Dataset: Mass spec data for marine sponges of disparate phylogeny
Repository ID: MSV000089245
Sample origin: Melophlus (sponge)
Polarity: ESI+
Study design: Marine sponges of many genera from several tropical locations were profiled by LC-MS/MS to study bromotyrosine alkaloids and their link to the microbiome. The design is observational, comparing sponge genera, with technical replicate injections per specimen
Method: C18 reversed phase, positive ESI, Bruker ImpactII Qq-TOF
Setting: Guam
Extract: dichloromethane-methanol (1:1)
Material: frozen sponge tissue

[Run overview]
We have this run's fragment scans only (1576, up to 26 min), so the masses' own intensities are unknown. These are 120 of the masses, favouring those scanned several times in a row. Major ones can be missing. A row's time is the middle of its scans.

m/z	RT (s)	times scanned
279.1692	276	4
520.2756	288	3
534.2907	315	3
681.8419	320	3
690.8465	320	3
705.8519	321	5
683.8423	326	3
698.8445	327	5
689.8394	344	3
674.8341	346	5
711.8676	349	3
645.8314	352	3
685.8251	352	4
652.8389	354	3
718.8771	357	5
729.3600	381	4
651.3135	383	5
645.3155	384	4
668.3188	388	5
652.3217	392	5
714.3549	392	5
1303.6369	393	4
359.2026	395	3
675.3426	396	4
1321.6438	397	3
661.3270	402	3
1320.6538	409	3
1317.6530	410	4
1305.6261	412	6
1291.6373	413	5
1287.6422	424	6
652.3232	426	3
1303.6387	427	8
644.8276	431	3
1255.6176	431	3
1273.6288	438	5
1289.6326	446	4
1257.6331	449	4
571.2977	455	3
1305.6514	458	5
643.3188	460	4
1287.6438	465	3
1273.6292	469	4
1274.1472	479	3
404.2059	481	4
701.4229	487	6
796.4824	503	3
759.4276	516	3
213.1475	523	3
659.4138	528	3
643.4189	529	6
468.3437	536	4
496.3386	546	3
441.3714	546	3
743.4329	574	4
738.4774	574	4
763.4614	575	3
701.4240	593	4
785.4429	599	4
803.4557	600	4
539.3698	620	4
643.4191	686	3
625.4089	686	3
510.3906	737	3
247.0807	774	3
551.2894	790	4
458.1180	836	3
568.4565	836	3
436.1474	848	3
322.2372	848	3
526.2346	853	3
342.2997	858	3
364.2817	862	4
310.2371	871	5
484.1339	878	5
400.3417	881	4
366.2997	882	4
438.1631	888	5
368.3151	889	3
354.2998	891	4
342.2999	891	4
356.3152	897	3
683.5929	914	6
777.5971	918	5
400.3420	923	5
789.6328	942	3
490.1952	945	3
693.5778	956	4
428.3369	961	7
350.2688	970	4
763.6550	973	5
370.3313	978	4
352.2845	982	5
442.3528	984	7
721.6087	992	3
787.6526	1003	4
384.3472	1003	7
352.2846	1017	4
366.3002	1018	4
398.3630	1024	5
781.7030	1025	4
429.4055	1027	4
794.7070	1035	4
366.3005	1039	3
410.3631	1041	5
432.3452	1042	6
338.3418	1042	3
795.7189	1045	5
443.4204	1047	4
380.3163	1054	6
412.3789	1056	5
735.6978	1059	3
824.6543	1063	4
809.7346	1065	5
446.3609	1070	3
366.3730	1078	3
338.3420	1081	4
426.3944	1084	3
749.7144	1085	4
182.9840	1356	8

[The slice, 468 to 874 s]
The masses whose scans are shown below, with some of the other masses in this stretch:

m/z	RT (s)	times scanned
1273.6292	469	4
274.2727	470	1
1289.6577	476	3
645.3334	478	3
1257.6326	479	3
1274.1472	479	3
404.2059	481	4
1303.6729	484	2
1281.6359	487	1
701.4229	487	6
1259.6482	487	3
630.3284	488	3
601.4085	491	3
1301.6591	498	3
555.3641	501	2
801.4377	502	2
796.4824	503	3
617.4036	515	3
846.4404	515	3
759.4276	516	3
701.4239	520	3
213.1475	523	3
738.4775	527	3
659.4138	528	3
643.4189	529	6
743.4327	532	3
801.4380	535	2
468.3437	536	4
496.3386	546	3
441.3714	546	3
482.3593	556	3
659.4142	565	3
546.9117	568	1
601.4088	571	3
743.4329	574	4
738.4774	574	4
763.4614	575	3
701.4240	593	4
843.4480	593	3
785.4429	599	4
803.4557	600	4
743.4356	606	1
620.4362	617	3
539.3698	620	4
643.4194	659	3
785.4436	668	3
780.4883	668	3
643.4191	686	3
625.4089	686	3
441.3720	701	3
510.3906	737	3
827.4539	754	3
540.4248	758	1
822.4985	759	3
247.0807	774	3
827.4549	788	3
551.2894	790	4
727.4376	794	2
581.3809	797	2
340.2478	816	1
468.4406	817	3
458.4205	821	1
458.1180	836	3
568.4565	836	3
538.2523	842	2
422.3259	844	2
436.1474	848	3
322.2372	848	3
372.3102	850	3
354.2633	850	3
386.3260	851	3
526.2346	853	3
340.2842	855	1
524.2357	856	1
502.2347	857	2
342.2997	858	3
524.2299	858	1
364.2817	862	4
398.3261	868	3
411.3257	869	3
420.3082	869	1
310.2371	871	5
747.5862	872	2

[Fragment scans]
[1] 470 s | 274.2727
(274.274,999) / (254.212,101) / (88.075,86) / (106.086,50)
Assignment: Ion formula C16H36NO2+; adduct and structure open.
Fragment ions:
- 274.274 precursor
- 106.086 C4H12NO2+
- 88.075 C4H10NO+

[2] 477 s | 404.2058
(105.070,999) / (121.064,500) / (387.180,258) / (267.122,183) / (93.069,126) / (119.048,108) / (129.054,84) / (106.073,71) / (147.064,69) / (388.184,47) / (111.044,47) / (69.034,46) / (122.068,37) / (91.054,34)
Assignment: Ion C22H30NO6+, likely [M+NH4]+ of C22H26O6; structure open.
Possible structures for C22H26O6 [M+NH4]+ (probability):
- Cc1ccc(C2OC3COC(c4ccc(C)cc4)OC3C(C(O)CO)O2)cc1 0.47
- Cc1ccc(C2OCC(C(O)C(O)C3COC(c4ccc(C)cc4)O3)O2)cc1 0.09
- Cc1ccccc1C1OC2COC(c3ccccc3C)OC2C(C(O)CO)O1 0.04
- Cc1ccc(C2OCC(C3OC(c4ccc(C)cc4)OC3C(O)CO)O2)cc1 0.03
- something else 0.37
Fragment ions:
- 387.180 C22H27O6+ (NH3 lost)
- 267.122 C14H19O5+
- 147.064 C6H11O4+
- 129.054 C6H9O3+
- 121.064 C8H9O+
- 119.048 C8H7O+
- 111.044 C6H7O2+
- 105.070 C8H9+
- 93.069 C7H9+
- 69.034 C4H5O+

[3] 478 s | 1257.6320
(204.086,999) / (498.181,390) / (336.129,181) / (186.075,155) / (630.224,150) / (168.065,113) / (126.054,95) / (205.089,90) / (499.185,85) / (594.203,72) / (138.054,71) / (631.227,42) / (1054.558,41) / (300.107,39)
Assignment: Neutral formula C61H96N2O25 ([M+H]+); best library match Sarasinoside B2/B3, SMILES CC(=O)NC1C(OC2COC(OC3CCC4(C)C5=CCC6(C)C(CCC6C(C)CC(=O)C=C(C)C)C5=CCC4C3(C)C)C(OC3OC(COC4OCC(O)C(O)C4OC4OC(CO)C(O)C(O)C4O)C(O)C(O)C3NC(C)=O)C2O)OC(CO)C(O)C1O. Isomers are not excluded. Class: Lipids and lipid-like molecules > Steroids and steroid derivatives.
Fragment ions:
- 336.129 C13H22NO9+
- 300.107 C13H18NO7+
- 204.086 C8H14NO5+
- 186.075 C8H12NO4+
- 168.065 C8H10NO3+
- 138.054 C7H8NO2+
- 126.054 C6H8NO2+

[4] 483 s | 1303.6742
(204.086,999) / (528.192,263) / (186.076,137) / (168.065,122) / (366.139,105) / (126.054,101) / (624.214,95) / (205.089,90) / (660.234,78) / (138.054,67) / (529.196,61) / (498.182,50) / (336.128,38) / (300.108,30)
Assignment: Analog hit: Sarasinoside G | CC(=O)NC1C(OC2COC(OC3CCC4(C)C5=CCC6(C)C(C(C)CC(=O)C=C(C)C)CCC6(C)C5CCC4C3(C)C)C(OC3OC(COC4OCC(O)C(O)C4OC4OC(CO)C(O)C(O)C4O)C(O)C(O)C3NC(C)=O)C2O)OC(CO)C(O)C1O | [M+H]+ | delta +30.0106 | +CH2O. That gives C63H102N2O26 ([M+H]+).
Fragment ions:
- 366.139 C14H24NO10+
- 336.128 C13H22NO9+
- 300.108 C13H18NO7+
- 204.086 C8H14NO5+
- 186.076 C8H12NO4+
- 168.065 C8H10NO3+
- 138.054 C7H8NO2+
- 126.054 C6H8NO2+

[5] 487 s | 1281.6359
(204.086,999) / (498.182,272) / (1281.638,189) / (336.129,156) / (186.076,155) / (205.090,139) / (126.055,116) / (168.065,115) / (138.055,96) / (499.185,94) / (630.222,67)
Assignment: [M+Na]+ of C61H98N2O25; probably Sarasinoside B1, CC(=O)NC1C(OC2COC(OC3CCC4(C)C5=C(CCC4C3(C)C)C3CCC(C(C)CC(=O)C=C(C)C)C3(C)CC5)C(OC3OC(COC4OCC(O)C(O)C4OC4OC(CO)C(O)C(O)C4O)C(O)C(O)C3NC(C)=O)C2O)OC(CO)C(O)C1O or a near isomer. Class: Organooxygen compounds. This ion alone may not settle the call.
Fragment ions:
- 1281.638 precursor
- 336.129 C13H22NO9+
- 204.086 C8H14NO5+
- 186.076 C8H12NO4+
- 168.065 C8H10NO3+
- 138.055 C7H8NO2+
- 126.055 C6H8NO2+

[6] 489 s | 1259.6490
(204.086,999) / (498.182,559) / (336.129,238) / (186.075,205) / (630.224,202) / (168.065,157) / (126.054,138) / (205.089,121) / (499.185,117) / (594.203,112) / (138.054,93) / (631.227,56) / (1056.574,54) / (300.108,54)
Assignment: Elutes with scan 5, and the two masses fit one molecule, C61H98N2O25, as [M+Na]+ there and [M+H]+ here. Putatively Sarasinoside B1 (C61H98N2O25, [M+H]+): CC(=O)NC1C(OC2COC(OC3CCC4(C)C5=C(CCC4C3(C)C)C3CCC(C(C)CC(=O)C=C(C)C)C3(C)CC5)C(OC3OC(COC4OCC(O)C(O)C4OC4OC(CO)C(O)C(O)C4O)C(O)C(O)C3NC(C)=O)C2O)OC(CO)C(O)C1O Isomers are not excluded. Belongs to Organic oxygen compounds / Organooxygen compounds.
Fragment ions:
- 336.129 C13H22NO9+
- 300.108 C13H18NO7+
- 204.086 C8H14NO5+
- 186.075 C8H12NO4+
- 168.065 C8H10NO3+
- 138.054 C7H8NO2+
- 126.054 C6H8NO2+

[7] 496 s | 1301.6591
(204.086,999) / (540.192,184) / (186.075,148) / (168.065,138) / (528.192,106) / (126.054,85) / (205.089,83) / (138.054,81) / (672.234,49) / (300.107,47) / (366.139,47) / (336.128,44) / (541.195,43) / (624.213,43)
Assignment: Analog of Sarasinoside A1 (CC(=O)NC1C(OC2COC(OC3CCC4(C)C5=C(CCC4C3(C)C)C3CCC(C(C)CC(=O)C=C(C)C)C3(C)CC5)C(OC3OC(COC4OC(CO)C(O)C(O)C4OC4OC(CO)C(O)C(O)C4O)C(O)C(O)C3NC(C)=O)C2O)OC(CO)C(O)C1O); mass difference +12.0000, +C. That gives C63H100N2O26 ([M+H]+). Treat the relationship as a lead only.
Fragment ions:
- 366.139 C14H24NO10+
- 336.128 C13H22NO9+
- 300.107 C13H18NO7+
- 204.086 C8H14NO5+
- 186.075 C8H12NO4+
- 168.065 C8H10NO3+
- 138.054 C7H8NO2+
- 126.054 C6H8NO2+

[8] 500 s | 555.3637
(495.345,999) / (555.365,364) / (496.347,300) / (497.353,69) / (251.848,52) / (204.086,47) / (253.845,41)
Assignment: Ion C32H52NaO6+, likely [M+Na]+ of C32H52O6; structure open.

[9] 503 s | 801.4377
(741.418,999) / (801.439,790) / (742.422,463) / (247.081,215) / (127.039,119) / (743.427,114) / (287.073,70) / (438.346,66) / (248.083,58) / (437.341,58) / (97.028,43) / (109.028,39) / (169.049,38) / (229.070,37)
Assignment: Ion C42H66NaO13+, likely [M+Na]+ of C42H66O13; structure open. Class: Prenol lipids.
Fragment ions:
- 801.439 precursor
- 287.073 C10H16NaO8+
- 247.081 C10H15O7+
- 127.039 C6H7O3+
- 97.028 C5H5O2+

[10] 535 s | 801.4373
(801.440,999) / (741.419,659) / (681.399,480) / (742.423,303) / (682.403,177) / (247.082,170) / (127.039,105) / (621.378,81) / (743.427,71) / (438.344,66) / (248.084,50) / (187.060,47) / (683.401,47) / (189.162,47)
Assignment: Ion C42H66NaO13+, likely [M+Na]+ of C42H66O13; structure open.
Fragment ions:
- 801.440 precursor
- 247.082 C10H15O7+
- 189.162 C14H21+
- 187.060 C8H11O5+
- 127.039 C6H7O3+

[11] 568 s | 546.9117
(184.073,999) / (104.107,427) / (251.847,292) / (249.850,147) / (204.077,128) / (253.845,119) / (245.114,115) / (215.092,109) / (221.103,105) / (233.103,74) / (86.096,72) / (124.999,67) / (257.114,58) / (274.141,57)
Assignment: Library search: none. Formula: undetermined. Small ions: 104.107 C5H14NO+, 86.096 C5H12N+. Often a marker: 104.107 (choline); isomers are possible.

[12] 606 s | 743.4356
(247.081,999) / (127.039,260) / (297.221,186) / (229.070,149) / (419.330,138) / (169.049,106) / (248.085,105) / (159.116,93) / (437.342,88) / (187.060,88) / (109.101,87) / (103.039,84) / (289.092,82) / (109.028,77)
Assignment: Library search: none. Candidate ion formulas, none certain: C40H64NaO11+, score 0.11. Losses from the precursor: C12H20O10 to 419.330. Small ions: 159.116 C12H15+, 109.101 C8H13+, 103.039 C4H7O3+.

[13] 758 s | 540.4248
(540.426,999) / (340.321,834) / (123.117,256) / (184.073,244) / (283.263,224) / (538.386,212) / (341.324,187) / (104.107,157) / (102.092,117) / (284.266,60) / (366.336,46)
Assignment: Best ion formula, uncertain: C31H58NO6+. A better scan would help confirm this.
Possible structures for C31H57NO6 [M+H]+ (probability):
- CCCCCCCCCCCCCCCC(=O)OCCN1C(C)(C)CC(OC(=O)CCC(=O)O)CC1(C)C (in silico) 0.13
- something else 0.87
Fragment ions:
- 540.426 precursor
- 366.336 C23H44NO2+
- 340.321 C21H42NO2+
- 283.263 C18H35O2+
- 123.117 C9H15+
- 104.107 C5H14NO+
- 102.092 C5H12NO+

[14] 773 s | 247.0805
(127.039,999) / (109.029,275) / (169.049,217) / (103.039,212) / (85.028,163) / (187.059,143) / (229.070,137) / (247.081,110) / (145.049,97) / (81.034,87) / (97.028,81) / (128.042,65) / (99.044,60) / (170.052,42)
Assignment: Ion formula C10H15O7+; adduct and structure open.
Possible structures (probability):
- CC(=O)OC1C2COC(O2)C(OC(C)=O)C1O as [M+H]+ 0.09
- cellulose acetate, CC(=O)OCC1OC(O)C(OC(C)=O)C(O)C1O as [M+H-H2O]+ 0.05
- CC(=O)OC1C2OCC(O2)C(O)C1OC(C)=O as [M+H]+ 0.04
- CC(=O)OCC1OC(O)(COC(C)=O)C(O)C1O as [M+H-H2O]+ 0.04
- something else 0.78
Fragment ions:
- 247.081 precursor
- 229.070 C10H13O6+ (H2O lost)
- 187.059 C8H11O5+ (C2H4O2 lost)
- 169.049 C8H9O4+ (C2H6O3 lost)
- 145.049 C6H9O4+
- 127.039 C6H7O3+
- 109.029 C6H5O2+
- 103.039 C4H7O3+
- 99.044 C5H7O2+
- 97.028 C5H5O2+
- 85.028 C4H5O2+
- 81.034 C5H5O+

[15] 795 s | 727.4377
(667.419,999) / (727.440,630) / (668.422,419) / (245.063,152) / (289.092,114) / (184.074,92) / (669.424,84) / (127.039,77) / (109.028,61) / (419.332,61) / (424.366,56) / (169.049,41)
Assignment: Ion C40H64NaO10+, likely [M+Na]+ of C40H64O10; structure open.
Fragment ions:
- 727.440 precursor
- 419.332 C30H43O+
- 289.092 C12H17O8+
- 169.049 C8H9O4+
- 127.039 C6H7O3+
- 109.028 C6H5O2+

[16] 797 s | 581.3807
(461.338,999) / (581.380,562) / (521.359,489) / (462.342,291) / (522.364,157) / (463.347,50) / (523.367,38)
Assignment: Ion C34H54NaO6+, likely [M+Na]+ of C34H54O6; structure open.
Fragment ions:
- 581.380 precursor
- 521.359 C32H50NaO4+ (C2H4O2 lost)

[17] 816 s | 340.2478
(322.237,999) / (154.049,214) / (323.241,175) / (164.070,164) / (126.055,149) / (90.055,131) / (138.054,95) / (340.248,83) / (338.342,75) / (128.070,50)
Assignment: Best ion formula, uncertain: C19H34NO4+. This ion alone may not settle the call.
Fragment ions:
- 340.248 precursor
- 322.237 C19H32NO3+ (H2O lost)
- 164.070 C9H10NO2+
- 154.049 C7H8NO3+
- 138.054 C7H8NO2+
- 128.070 C6H10NO2+
- 126.055 C6H8NO2+
- 90.055 C3H8NO2+

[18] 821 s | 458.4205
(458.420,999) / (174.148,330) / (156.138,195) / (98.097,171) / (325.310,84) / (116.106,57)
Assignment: Ion C27H56NO4+, likely [M+H]+ of C27H55NO4; structure open. Class: Fatty Acyls.
Possible structures for C27H55NO4 [M+H]+ (probability):
- CCCCCCCCCCCCCCCCCC(=O)OC(C)CN(CC(C)O)CC(C)O (in silico) 0.10
- something else 0.90
Fragment ions:
- 458.420 precursor
- 325.310 C21H41O2+
- 174.148 C9H20NO2+
- 156.138 C9H18NO+
- 116.106 C6H14NO+
- 98.097 C6H12N+

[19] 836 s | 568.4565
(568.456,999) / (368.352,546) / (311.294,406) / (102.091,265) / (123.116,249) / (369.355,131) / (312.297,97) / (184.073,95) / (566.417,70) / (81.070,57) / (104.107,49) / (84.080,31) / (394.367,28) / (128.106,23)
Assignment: Ion C33H62NO6+, likely [M+H]+ of C33H61NO6; structure open. Class: Fatty Acyls.
Possible structures for C33H61NO6 [M+H]+ (probability):
- CCCCCCCCCCCCCCCCCC(=O)OCCN1C(C)(C)CC(OC(=O)CCC(=O)O)CC1(C)C (in silico) 0.22
- something else 0.78
Fragment ions:
- 568.456 precursor
- 394.367 C25H48NO2+
- 368.352 C23H46NO2+
- 311.294 C20H39O2+
- 128.106 C7H14NO+
- 123.116 C9H15+
- 104.107 C5H14NO+
- 102.091 C5H12NO+
- 84.080 C5H10N+
- 81.070 C6H9+

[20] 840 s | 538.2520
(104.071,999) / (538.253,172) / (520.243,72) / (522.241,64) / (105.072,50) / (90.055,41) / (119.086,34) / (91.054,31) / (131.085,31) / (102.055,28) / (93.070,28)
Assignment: Ion C27H33FN7O4+; neutral C27H32FN7O4, RDBE 15; structure open.
Fragment ions:
- 538.253 precursor
- 520.243 C27H31FN7O3+ (H2O lost)
- 104.071 C4H10NO2+
- 90.055 C3H8NO2+

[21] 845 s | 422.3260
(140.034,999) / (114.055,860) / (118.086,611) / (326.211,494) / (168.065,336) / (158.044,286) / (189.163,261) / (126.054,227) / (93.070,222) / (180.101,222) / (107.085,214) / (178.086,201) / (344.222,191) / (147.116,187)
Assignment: Ion formula C25H44NO4+; adduct and structure open.
Fragment ions:
- 189.163 C14H21+
- 180.101 C10H14NO2+
- 178.086 C10H12NO2+
- 168.065 C8H10NO3+
- 158.044 C6H8NO4+
- 147.116 C11H15+
- 140.034 C6H6NO3+
- 126.054 C6H8NO2+
- 118.086 C5H12NO2+
- 114.055 C5H8NO2+
- 107.085 C8H11+
- 93.070 C7H9+

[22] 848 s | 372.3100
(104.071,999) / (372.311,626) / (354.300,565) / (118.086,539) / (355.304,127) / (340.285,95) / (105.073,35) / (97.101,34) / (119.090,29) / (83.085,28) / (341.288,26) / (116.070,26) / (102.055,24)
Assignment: Ion formula C21H42NO4+; adduct and structure open. Class: Carboxylic acids and derivatives.
Fragment ions:
- 372.311 precursor
- 354.300 C21H40NO3+ (H2O lost)
- 340.285 C20H38NO3+ (CH4O lost)
- 118.086 C5H12NO2+
- 104.071 C4H10NO2+

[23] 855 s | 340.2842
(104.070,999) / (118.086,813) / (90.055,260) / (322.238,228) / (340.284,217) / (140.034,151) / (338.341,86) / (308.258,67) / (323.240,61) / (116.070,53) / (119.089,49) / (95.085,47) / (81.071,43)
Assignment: Ion C20H38NO3+, likely [M+H]+ of C20H37NO3; structure open. Class: Carboxylic acids and derivatives.
Fragment ions:
- 340.284 precursor
- 308.258 C19H34NO2+ (CH4O lost)
- 118.086 C5H12NO2+
- 116.070 C5H10NO2+
- 104.070 C4H10NO2+
- 95.085 C7H11+
- 90.055 C3H8NO2+
- 81.071 C6H9+

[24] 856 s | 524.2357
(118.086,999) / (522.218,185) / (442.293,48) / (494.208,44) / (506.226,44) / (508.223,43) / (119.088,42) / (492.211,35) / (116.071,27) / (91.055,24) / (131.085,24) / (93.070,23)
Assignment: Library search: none. Candidate ion formulas, none certain: C28H34N3O7+, score 0.12. Small ions: 118.086 C5H12NO2+.

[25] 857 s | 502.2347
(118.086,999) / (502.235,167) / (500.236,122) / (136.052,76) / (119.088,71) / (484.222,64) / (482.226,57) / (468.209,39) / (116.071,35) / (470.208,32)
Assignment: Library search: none. Candidate ion formulas, none certain: C26H36N3O5S+, score 0.27. Small ions: 118.086 C5H12NO2+.

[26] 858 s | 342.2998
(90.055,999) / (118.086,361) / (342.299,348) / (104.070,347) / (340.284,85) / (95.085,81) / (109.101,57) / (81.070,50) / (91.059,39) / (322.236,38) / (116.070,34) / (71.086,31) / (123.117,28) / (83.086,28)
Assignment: Ion C20H40NO3+, likely [M+H]+ of C20H39NO3; structure open. Class: Carboxylic acids and derivatives.
Fragment ions:
- 342.299 precursor
- 118.086 C5H12NO2+
- 109.101 C8H13+
- 104.070 C4H10NO2+
- 95.085 C7H11+
- 90.055 C3H8NO2+
- 81.070 C6H9+

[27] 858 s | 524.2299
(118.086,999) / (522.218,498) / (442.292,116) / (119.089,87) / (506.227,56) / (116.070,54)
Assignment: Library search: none. Formula: undetermined. Small ions: 118.086 C5H12NO2+, 116.070 C5H10NO2+.

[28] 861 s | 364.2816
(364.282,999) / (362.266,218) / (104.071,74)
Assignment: Elutes with scan 26, and together they fit one molecule, C20H39NO3, as [M+H]+ there and [M+Na]+ here. So this ion is probably C20H39NNaO3+.

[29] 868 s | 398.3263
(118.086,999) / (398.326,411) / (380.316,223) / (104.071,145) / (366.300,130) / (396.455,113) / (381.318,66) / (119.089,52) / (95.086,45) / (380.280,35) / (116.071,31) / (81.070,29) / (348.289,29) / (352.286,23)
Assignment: Ion formula C23H44NO4+; adduct and structure open. Class: Carboxylic acids and derivatives.
Fragment ions:
- 398.326 precursor
- 380.316 C23H42NO3+ (H2O lost)
- 366.300 C22H40NO3+ (CH4O lost)
- 118.086 C5H12NO2+
- 104.071 C4H10NO2+
- 95.086 C7H11+

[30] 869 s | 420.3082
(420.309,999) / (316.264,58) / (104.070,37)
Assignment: Ion C23H43NNaO4+, likely [M+Na]+ of C23H43NO4; structure open. Class: Carboxylic acids and derivatives. This ion alone may not settle the call.
Fragment ions:
- 420.309 precursor
- 316.264 C21H34NO+
- 104.070 C4H10NO2+

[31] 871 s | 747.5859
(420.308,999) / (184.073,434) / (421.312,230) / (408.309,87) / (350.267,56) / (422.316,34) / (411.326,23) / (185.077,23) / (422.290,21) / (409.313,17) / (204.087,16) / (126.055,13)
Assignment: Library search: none. Candidate ion formulas, none certain: C44H79N2O7+, score 0.14.

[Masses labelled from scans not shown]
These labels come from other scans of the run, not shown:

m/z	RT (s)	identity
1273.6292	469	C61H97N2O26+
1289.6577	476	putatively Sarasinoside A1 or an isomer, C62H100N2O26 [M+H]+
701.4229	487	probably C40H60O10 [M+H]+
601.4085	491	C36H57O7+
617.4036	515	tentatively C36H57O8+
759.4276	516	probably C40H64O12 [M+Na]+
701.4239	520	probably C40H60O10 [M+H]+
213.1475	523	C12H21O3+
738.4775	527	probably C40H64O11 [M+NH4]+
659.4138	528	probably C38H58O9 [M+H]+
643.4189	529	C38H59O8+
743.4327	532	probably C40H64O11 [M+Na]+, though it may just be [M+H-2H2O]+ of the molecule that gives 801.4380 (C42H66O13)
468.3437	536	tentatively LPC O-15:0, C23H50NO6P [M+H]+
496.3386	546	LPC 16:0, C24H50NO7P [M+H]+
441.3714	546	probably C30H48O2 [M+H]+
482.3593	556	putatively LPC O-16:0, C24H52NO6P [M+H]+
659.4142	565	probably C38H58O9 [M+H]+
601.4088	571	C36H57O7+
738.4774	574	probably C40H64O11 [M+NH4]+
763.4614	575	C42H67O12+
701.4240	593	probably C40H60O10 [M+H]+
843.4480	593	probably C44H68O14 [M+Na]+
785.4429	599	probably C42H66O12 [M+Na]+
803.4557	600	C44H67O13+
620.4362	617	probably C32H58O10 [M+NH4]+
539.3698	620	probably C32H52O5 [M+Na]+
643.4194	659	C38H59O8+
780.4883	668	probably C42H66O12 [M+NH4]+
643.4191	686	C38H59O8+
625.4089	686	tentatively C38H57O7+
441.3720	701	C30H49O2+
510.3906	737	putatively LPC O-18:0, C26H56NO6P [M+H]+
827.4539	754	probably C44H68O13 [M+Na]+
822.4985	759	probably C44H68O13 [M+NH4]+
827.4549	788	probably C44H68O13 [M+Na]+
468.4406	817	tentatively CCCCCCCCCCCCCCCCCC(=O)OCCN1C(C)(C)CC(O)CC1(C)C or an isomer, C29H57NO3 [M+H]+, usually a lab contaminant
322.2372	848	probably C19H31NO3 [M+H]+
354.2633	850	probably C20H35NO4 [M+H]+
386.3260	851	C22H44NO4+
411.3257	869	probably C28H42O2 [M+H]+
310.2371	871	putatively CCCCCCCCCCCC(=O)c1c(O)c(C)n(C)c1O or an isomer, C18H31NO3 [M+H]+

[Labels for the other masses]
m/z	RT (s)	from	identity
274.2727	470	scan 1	C16H36NO2+
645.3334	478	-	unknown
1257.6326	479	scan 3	putatively Sarasinoside B2/B3 or an isomer, C61H96N2O25 [M+H]+
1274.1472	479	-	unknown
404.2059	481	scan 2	probably C22H26O6 [M+NH4]+
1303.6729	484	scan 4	probably C63H102N2O26 [M+H]+
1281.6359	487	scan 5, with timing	probably [M+Na]+ of the molecule that gives 1259.6482 (putatively Sarasinoside B1 or an isomer)
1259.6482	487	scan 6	putatively Sarasinoside B1 or an isomer, C61H98N2O25 [M+H]+
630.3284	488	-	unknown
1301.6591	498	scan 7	probably C63H100N2O26 [M+H]+
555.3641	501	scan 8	probably C32H52O6 [M+Na]+
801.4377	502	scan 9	probably C42H66O13 [M+Na]+
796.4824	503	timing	probably [M+NH4]+ of the molecule that gives 801.4377 (C42H66O13)
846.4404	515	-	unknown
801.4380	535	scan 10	probably C42H66O13 [M+Na]+
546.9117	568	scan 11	unknown
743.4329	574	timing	probably [M+Na]+ of the molecule that gives 738.4774 (C40H64O11)
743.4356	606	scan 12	unknown
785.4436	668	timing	probably [M+Na]+ of the molecule that gives 780.4883 (C42H66O12)
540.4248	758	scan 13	tentatively C31H58NO6+
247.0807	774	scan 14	C10H15O7+
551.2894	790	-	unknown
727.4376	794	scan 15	probably C40H64O10 [M+Na]+
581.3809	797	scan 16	probably C34H54O6 [M+Na]+
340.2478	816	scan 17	tentatively C19H34NO4+
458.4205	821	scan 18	probably C27H55NO4 [M+H]+
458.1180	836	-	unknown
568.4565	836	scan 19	probably C33H61NO6 [M+H]+
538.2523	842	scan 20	C27H33FN7O4+
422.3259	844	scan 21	C25H44NO4+
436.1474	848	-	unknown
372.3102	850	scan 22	C21H42NO4+
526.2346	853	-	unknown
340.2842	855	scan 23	probably C20H37NO3 [M+H]+
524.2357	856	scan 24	unknown
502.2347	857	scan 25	unknown
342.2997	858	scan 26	probably C20H39NO3 [M+H]+
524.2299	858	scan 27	unknown
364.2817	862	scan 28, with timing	probably [M+Na]+ of the molecule that gives 342.2997 (C20H39NO3)
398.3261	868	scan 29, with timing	probably [M+H]+ of the molecule that gives 420.3082 (C23H43NO4)
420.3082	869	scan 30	probably C23H43NO4 [M+Na]+
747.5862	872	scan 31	unknown

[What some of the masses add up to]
- At 487 s, 2 masses probably come from one molecule, putatively Sarasinoside B1 or an isomer (C61H98N2O25): 1259.6482 [M+H]+ and 1281.6359 [M+Na]+.
- At 502 s, 2 masses probably come from one molecule, C42H66O13: 801.4377 [M+Na]+ and 796.4824 [M+NH4]+.
- At 574 s, 2 masses probably come from one molecule, C40H64O11: 738.4774 [M+NH4]+ and 743.4329 [M+Na]+.
- At 668 s, 2 masses probably come from one molecule, C42H66O12: 780.4883 [M+NH4]+ and 785.4436 [M+Na]+.
- At 858 s, 2 masses probably come from one molecule, C20H39NO3: 342.2997 [M+H]+ and 364.2817 [M+Na]+.
- At 869 s, 2 masses probably come from one molecule, C23H43NO4: 420.3082 [M+Na]+ and 398.3261 [M+H]+.